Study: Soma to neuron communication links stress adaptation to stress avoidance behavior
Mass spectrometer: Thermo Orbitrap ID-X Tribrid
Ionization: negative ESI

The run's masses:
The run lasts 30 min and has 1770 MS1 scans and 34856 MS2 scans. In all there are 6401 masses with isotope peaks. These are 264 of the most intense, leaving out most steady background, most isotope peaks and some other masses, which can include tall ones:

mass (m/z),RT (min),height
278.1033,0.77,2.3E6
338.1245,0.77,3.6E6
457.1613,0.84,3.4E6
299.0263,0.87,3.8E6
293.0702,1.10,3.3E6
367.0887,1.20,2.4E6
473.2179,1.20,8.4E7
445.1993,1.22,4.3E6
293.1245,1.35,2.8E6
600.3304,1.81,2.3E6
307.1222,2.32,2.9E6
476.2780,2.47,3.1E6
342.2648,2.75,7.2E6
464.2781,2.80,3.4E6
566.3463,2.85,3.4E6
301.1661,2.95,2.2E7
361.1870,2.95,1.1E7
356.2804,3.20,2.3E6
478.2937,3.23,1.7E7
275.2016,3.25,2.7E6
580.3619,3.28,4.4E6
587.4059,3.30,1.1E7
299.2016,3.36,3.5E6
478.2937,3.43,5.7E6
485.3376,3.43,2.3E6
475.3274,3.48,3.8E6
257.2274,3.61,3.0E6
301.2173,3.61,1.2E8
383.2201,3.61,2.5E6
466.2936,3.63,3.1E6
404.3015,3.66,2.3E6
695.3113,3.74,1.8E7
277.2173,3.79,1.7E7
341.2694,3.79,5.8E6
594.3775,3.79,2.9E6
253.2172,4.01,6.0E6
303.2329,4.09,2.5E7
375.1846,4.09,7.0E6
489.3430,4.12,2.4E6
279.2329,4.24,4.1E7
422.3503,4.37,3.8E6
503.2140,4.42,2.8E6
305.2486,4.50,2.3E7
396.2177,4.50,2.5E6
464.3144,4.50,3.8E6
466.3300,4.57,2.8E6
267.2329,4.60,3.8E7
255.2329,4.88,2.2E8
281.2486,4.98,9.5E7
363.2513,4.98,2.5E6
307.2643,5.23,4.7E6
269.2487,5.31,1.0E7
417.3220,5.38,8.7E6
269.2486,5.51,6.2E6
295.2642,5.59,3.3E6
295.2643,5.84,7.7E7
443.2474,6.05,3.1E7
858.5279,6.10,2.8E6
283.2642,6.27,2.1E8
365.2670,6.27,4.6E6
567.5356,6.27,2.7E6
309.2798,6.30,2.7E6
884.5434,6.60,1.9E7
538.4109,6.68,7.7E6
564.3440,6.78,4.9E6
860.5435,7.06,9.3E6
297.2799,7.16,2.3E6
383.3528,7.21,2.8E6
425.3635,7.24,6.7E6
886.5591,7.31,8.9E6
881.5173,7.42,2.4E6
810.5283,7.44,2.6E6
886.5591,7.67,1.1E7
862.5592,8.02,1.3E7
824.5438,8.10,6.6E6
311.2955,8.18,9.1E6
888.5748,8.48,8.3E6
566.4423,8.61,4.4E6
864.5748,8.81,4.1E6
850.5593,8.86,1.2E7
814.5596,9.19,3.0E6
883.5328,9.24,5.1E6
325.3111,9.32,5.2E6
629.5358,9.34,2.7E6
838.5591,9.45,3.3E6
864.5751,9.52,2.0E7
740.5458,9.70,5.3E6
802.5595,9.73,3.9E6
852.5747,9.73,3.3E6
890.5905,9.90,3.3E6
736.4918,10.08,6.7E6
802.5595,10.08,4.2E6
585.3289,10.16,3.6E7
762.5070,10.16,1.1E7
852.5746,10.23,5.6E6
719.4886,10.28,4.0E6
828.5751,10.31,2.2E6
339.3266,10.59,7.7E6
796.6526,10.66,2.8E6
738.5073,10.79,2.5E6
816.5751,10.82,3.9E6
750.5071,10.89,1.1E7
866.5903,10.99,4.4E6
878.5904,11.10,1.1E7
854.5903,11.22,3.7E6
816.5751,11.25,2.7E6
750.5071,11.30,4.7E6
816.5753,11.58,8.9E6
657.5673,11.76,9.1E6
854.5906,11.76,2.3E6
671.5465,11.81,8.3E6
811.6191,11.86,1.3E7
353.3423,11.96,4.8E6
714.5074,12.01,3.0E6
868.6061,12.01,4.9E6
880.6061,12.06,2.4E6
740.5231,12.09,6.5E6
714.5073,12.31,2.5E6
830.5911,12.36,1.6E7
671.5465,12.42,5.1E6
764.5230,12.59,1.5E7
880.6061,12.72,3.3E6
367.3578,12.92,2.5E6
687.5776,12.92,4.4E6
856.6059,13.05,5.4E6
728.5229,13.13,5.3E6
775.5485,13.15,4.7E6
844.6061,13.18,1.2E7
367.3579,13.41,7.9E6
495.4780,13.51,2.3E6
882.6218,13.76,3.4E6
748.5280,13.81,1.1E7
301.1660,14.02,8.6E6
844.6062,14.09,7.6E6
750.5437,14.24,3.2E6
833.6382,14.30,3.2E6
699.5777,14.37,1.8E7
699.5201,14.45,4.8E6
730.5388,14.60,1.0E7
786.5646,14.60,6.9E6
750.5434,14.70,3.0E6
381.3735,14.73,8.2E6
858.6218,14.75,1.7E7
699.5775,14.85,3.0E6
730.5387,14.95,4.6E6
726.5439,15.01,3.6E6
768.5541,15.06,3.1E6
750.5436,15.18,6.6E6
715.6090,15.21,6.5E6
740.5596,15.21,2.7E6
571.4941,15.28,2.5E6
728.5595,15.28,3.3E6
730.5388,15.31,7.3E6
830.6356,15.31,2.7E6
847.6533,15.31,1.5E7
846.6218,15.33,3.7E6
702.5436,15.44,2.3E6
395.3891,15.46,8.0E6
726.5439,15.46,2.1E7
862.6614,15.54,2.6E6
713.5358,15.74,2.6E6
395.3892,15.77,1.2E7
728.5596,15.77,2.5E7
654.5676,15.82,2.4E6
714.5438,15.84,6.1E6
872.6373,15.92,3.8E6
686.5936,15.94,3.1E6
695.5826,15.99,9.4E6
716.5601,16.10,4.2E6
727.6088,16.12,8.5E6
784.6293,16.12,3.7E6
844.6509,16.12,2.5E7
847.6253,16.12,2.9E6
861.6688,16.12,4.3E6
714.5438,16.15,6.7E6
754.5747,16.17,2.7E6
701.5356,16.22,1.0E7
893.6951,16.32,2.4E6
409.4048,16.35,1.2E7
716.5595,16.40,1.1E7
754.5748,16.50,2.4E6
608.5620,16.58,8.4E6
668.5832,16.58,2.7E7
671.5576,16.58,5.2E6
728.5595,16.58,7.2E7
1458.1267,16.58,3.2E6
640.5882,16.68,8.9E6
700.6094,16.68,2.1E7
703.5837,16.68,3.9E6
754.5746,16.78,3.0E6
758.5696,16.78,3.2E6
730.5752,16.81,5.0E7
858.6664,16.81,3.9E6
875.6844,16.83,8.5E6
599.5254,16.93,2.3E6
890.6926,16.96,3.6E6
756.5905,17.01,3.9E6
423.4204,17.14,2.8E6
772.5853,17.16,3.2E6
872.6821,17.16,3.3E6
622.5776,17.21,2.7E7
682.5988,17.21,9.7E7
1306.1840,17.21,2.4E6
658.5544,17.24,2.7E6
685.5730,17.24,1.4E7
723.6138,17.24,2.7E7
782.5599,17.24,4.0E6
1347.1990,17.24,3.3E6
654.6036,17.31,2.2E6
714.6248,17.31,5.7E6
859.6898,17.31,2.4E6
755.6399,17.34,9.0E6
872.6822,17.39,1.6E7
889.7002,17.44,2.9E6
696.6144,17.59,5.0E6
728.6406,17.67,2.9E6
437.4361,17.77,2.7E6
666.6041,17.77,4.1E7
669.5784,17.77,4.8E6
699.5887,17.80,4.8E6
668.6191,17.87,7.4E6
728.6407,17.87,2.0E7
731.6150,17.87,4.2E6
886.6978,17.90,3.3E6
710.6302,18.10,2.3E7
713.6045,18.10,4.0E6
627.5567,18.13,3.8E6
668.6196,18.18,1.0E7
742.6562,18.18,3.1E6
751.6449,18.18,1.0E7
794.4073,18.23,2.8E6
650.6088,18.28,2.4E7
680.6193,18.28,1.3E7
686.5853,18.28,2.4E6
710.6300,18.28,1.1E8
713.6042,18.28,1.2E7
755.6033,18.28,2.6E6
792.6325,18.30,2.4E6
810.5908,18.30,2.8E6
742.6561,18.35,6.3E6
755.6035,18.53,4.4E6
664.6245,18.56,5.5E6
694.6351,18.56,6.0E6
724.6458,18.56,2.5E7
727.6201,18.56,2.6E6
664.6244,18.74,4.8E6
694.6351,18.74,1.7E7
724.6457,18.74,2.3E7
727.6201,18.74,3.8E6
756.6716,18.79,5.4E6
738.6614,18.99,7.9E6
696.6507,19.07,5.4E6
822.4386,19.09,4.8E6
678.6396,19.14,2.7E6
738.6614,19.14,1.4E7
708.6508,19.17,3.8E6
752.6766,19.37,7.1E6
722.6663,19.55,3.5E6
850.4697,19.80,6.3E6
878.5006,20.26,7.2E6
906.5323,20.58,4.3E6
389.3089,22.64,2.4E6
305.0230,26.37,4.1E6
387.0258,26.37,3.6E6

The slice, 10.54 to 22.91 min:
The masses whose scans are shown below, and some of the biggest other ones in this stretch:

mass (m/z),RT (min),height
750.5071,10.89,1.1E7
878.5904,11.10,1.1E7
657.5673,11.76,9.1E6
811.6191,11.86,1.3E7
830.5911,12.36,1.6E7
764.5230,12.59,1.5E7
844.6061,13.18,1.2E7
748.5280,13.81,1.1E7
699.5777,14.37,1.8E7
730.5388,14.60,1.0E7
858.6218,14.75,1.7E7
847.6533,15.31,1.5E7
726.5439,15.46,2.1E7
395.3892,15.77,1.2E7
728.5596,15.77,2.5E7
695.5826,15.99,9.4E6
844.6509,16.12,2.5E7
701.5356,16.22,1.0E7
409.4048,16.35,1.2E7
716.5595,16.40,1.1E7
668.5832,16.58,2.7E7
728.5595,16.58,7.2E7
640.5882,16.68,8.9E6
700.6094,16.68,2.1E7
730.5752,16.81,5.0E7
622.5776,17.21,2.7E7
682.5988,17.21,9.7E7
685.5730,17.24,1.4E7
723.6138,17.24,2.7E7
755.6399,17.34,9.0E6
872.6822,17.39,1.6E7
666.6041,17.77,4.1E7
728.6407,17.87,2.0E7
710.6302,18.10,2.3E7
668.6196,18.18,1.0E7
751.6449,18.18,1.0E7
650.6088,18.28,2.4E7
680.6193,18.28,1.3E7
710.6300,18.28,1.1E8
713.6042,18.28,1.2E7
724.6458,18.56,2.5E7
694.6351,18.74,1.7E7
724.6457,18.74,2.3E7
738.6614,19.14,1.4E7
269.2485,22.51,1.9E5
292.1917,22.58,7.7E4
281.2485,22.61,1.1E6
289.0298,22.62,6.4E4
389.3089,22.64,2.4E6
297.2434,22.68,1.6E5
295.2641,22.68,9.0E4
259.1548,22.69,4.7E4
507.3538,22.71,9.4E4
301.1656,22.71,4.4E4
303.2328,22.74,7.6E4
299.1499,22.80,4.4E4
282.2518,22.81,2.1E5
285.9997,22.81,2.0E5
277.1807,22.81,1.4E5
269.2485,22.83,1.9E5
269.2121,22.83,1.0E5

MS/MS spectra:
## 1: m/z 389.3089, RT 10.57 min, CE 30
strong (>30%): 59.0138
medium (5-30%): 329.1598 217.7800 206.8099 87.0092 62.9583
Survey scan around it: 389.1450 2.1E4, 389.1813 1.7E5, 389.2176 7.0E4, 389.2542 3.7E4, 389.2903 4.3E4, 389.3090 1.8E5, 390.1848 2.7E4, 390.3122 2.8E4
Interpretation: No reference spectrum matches. Ranked ion formulas (unconfirmed): C22H45O3S-, score 0.23. The spectrum may be mixed.

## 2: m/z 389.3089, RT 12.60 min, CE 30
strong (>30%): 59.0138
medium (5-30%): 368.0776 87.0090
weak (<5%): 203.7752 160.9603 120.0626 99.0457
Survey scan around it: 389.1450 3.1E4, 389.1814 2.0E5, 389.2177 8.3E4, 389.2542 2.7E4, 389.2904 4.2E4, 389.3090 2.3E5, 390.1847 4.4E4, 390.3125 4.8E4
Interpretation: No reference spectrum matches. Ranked ion formulas (unconfirmed): C22H45O3S-, score 0.30. The spectrum may be mixed.

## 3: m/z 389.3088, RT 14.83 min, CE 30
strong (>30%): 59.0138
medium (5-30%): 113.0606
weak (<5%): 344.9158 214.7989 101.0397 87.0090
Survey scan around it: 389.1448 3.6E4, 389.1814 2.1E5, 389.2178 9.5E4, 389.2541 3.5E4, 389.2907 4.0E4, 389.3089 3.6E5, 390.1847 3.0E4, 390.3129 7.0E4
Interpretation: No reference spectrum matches. Ranked ion formulas (unconfirmed): C22H45O3S-, score 0.56. Top candidate: [M-H]- of C22H46O3S. If C22H45O3S-: fragment formulas: 113.0606 C6H9O2-, 87.0090 C3H3O3-, 59.0138 C2H3O2-. The spectrum may be mixed.

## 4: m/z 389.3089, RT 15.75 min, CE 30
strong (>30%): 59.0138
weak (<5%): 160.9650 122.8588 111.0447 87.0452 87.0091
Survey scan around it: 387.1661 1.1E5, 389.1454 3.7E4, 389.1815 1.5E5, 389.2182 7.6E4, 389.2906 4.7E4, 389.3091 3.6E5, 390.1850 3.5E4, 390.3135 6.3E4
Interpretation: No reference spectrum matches. Ranked ion formulas (unconfirmed): C22H45O3S-, score 0.51. Top candidate: [M-H]- of C22H46O3S. If C22H45O3S-: fragments: 111.0447 C6H7O2-, 87.0452 C4H7O2-, 87.0091 C3H3O3-, 59.0138 C2H3O2-.

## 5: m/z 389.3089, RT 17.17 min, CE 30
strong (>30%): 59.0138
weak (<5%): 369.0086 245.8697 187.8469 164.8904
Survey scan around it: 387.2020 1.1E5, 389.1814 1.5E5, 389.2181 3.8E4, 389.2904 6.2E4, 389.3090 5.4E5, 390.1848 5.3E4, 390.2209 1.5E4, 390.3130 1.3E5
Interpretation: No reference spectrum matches. Ranked ion formulas (unconfirmed): C22H45O3S-, score 0.39.

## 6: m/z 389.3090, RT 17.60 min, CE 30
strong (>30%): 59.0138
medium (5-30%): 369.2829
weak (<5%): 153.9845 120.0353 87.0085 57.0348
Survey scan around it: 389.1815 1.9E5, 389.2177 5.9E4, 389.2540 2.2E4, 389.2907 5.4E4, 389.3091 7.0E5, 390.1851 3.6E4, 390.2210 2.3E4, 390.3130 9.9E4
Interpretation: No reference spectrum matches. Ranked ion formulas (unconfirmed): C22H45O3S-, score 0.70. Top candidate: [M-H]- of C22H46O3S. If C22H45O3S-: assigned product ions: 87.0085 C3H3O3-, 59.0138 C2H3O2-.

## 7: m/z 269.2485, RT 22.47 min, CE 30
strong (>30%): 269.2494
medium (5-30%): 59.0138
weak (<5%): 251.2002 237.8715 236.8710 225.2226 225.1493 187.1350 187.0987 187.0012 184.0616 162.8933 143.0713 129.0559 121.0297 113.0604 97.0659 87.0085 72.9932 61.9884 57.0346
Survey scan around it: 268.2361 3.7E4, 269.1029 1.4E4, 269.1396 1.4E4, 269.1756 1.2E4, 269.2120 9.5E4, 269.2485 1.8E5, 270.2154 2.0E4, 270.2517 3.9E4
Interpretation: The ion is C17H33O2-. Confidence 0.96.
Annotated peaks:
269.2494 C17H33O2- (precursor)
225.2226 C15H29O- (loss of C2H4O)
113.0604 C6H9O2- (loss of C11H24)
97.0659 C6H9O- (loss of C11H24O)
59.0138 C2H3O2-
57.0346 C3H5O-

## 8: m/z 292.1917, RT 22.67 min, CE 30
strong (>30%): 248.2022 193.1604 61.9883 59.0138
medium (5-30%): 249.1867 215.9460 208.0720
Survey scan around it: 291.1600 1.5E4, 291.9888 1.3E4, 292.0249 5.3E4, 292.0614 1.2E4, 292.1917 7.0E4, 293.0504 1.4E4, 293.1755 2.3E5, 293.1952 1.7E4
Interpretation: Tentative composition C17H26NO3-. Another ion of the same compound would help confirm this. Confidence 0.70. The spectrum may be mixed.
Annotated peaks:
249.1867 C16H25O2- (loss of HNCO)
248.2022 C16H26NO- (loss of CO2)
193.1604 C13H21O- (loss of C4H5NO2)
59.0138 C2H3O2-

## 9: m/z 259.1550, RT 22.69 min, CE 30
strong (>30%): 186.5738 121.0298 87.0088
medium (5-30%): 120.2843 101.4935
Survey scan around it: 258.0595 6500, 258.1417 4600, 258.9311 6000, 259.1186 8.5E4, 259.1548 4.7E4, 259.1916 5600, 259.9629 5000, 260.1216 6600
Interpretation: Tentative composition C13H23O5-. Confidence 0.82. The spectrum may be mixed.
Annotated peaks:
121.0298 C7H5O2-
87.0088 C3H3O3- (loss of C10H20O2)

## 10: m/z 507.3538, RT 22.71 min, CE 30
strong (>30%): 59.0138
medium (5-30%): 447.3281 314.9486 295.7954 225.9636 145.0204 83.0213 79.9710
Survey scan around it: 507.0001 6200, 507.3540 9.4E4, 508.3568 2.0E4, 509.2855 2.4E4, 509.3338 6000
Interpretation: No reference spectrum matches. Ranked ion formulas (unconfirmed): C26H51O9-, score 0.34.

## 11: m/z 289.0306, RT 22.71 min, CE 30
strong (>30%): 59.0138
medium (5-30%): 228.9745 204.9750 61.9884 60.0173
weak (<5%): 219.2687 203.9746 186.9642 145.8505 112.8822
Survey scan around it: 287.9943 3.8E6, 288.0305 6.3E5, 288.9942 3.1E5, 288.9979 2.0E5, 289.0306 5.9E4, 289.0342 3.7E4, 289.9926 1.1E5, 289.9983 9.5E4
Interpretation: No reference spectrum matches. Ranked ion formulas (unconfirmed): C9H9N2O9-, score 0.44. The spectrum may be mixed.

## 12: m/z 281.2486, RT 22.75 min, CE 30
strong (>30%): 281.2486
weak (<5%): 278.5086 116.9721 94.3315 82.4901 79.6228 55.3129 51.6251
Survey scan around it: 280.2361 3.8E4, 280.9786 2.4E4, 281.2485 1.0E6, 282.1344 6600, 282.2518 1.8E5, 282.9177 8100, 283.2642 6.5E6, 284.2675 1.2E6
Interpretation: Tentative composition C18H33O2-. This scan alone may not settle the call.

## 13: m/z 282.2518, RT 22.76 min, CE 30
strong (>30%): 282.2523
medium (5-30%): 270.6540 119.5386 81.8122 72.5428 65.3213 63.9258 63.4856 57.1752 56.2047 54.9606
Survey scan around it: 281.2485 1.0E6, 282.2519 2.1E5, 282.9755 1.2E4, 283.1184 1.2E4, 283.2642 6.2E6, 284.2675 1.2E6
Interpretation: Tentative composition C18H33O2-. What was isolated is the M+1 isotope of that ion.

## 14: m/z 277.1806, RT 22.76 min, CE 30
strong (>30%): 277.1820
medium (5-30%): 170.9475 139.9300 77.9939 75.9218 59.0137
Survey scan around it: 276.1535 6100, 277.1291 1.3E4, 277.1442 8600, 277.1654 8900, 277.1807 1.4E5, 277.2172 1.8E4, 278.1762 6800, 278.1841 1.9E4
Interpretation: Tentative composition C17H25O3-.

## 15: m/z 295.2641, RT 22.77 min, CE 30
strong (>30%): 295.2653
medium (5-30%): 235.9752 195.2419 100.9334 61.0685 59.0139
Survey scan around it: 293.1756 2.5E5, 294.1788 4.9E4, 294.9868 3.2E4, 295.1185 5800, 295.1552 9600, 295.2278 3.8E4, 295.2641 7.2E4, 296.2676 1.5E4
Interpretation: Tentative composition C19H35O2-. The spectrum may be mixed.

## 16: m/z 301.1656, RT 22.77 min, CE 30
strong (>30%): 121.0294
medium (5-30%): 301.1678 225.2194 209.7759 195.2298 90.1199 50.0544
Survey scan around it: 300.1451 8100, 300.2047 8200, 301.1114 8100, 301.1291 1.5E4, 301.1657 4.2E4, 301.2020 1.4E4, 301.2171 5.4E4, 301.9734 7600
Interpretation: The ion is C15H25O6-. This scan alone may not settle the call. Confidence 0.97. The spectrum may be mixed.
Annotated peaks:
301.1678 C15H25O6- (precursor)
121.0294 C7H5O2-

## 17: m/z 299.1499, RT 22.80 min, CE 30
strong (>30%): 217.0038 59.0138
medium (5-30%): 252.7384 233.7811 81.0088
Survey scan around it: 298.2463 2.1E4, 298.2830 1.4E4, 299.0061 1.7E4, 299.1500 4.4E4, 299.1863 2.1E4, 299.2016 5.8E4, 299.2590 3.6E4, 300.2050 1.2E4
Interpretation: Tentative composition C15H23O6-. This scan alone may not settle the call. The spectrum may be mixed.

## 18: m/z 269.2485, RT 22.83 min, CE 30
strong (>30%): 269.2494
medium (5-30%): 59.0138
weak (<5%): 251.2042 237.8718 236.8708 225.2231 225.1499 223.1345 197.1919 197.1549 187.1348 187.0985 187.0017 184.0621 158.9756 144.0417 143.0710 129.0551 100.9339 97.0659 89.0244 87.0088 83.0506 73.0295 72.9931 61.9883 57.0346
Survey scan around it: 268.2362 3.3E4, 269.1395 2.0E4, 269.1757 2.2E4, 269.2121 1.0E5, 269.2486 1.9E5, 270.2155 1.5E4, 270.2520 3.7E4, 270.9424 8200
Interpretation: The ion is C17H33O2-.

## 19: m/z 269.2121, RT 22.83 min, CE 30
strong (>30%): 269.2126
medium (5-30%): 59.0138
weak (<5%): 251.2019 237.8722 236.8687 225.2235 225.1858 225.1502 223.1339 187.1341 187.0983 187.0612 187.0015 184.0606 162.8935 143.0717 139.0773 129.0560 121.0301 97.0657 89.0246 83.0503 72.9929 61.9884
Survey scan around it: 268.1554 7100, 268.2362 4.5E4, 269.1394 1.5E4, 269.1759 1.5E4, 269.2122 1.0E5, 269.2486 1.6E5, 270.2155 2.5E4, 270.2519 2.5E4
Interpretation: Tentative composition C16H29O3-. Confidence 0.85. The spectrum may be mixed.
Annotated peaks:
269.2126 C16H29O3- (precursor)
251.2019 C16H27O2- (loss of H2O)
225.1858 C14H25O2- (loss of C2H4O)
225.1502 C13H21O3- (loss of C3H8)
187.1341 C10H19O3- (loss of C6H10)
143.0717 C7H11O3- (loss of C9H18)
139.0773 C8H11O2- (loss of C8H18O)
129.0560 C6H9O3- (loss of C10H20)
97.0657 C6H9O- (loss of C10H20O2)
89.0246 C3H5O3- (loss of C13H24)
83.0503 C5H7O- (loss of C11H22O2)
72.9929 C2HO3- (loss of C14H28)
59.0138 C2H3O2-

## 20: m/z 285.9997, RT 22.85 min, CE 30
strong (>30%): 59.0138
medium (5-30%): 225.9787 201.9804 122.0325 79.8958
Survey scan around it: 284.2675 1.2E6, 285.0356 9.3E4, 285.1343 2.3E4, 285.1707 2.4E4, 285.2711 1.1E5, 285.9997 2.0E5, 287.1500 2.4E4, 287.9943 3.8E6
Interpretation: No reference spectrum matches. Ranked ion formulas (unconfirmed): C6H10ClN3O6P-, score 0.14. Mass differences fit C2H4O2 to 225.9787.

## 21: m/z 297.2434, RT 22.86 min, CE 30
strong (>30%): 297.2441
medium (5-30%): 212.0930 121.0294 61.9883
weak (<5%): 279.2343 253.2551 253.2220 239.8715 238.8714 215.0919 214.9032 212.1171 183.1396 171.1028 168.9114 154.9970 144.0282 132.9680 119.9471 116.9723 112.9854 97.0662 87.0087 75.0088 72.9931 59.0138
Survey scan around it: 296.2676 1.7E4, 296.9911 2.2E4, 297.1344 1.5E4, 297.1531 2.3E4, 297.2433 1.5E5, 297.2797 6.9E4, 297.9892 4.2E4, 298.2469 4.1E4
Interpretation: The ion is C18H33O3-. The spectrum may be mixed.

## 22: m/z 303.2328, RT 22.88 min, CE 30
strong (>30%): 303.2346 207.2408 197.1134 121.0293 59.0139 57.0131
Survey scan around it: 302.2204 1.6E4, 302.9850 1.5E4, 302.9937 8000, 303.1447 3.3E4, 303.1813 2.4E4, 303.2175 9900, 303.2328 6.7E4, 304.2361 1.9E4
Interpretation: The ion is C20H31O2-. Confidence 0.94.
Annotated peaks:
303.2346 C20H31O2- (precursor)
121.0293 C7H5O2- (loss of C13H26)
59.0139 C2H3O2-

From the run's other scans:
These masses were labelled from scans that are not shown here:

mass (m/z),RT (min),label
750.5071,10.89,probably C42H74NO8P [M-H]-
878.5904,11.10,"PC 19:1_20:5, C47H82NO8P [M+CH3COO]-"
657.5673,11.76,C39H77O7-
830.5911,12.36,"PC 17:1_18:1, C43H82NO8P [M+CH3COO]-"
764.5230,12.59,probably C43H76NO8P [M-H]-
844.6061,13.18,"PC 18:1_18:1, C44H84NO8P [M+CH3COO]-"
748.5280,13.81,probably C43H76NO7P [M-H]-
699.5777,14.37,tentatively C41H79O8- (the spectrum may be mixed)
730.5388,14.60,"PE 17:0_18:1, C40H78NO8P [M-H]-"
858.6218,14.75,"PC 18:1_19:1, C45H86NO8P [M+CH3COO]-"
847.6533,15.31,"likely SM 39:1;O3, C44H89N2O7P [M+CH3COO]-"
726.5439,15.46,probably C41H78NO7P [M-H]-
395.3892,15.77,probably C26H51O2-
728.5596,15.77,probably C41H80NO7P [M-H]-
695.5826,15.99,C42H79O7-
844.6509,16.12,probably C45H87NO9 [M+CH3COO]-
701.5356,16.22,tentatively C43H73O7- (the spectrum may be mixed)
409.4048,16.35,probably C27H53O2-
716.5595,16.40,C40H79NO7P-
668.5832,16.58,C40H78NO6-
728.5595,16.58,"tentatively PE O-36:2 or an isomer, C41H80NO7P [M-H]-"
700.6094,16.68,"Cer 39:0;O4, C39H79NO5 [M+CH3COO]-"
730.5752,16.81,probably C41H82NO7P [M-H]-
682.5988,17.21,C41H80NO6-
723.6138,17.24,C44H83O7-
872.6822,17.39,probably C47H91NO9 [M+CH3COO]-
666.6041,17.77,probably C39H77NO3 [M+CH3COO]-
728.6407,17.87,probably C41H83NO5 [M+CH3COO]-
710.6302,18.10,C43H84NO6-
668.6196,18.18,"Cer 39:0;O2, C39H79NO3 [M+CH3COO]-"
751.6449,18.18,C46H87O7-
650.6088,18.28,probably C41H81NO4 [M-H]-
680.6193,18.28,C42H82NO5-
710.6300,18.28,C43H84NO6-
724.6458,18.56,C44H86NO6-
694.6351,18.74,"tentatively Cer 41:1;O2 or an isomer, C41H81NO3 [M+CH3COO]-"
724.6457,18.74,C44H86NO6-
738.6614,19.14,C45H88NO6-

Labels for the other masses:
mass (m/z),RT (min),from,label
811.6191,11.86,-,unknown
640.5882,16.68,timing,probably [M-H]- of the molecule that gives 700.6094 (Cer 39:0;O4)
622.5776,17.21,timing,probably [M-H]- of the molecule that gives 682.5988 (C39H77NO4)
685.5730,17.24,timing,probably [M+NO3]- of the molecule that gives 682.5988 (C39H77NO4)
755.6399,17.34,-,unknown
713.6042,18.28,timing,probably [M+NO3]- of the molecule that gives 650.6088 (C41H81NO4)
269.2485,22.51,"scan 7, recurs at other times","C17H33O2- (perhaps background, or a peak's tail)"
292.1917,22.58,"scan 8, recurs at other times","tentatively C17H26NO3- (the spectrum may be mixed) (perhaps background, or a peak's tail)"
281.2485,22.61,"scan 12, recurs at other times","tentatively C18H33O2- (perhaps background, or a peak's tail)"
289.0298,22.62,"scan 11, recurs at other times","unknown (perhaps background, or a peak's tail)"
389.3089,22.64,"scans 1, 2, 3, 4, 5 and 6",unknown
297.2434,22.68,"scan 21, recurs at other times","probably C18H33O3- (the spectrum may be mixed) (perhaps background, or a peak's tail)"
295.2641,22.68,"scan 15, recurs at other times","tentatively C19H35O2- (the spectrum may be mixed) (perhaps background, or a peak's tail)"
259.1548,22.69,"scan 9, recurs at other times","tentatively C13H23O5- (the spectrum may be mixed) (perhaps background, or a peak's tail)"
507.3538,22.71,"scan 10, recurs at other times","unknown (perhaps background, or a peak's tail)"
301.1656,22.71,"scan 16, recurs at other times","probably C15H25O6- (the spectrum may be mixed) (perhaps background, or a peak's tail)"
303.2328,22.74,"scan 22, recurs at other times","C20H31O2- (perhaps background, or a peak's tail)"
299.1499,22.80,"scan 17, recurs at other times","tentatively C15H23O6- (the spectrum may be mixed) (perhaps background, or a peak's tail)"
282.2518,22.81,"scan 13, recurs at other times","perhaps an isotope peak of C18H33O2- (perhaps background, or a peak's tail)"
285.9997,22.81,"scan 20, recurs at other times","unknown (perhaps background, or a peak's tail)"
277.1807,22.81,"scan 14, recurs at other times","tentatively C17H25O3- (perhaps background, or a peak's tail)"
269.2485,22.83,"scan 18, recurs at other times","probably C17H33O2- (perhaps background, or a peak's tail)"
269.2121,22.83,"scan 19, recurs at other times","tentatively C16H29O3- (the spectrum may be mixed) (perhaps background, or a peak's tail)"

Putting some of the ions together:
- At 16.68 min, 2 masses probably come from one molecule, Cer 39:0;O4 (C39H79NO5): 700.6094 [M+CH3COO]- and 640.5882 [M-H]-.
- At 17.21 min, 3 masses probably come from one molecule, C39H77NO4: 682.5988 [M+CH3COO]-, 622.5776 [M-H]- and 685.5730 [M+NO3]-.
- At 18.28 min, 2 masses probably come from one molecule, C41H81NO4: 650.6088 [M-H]- and 713.6042 [M+NO3]-.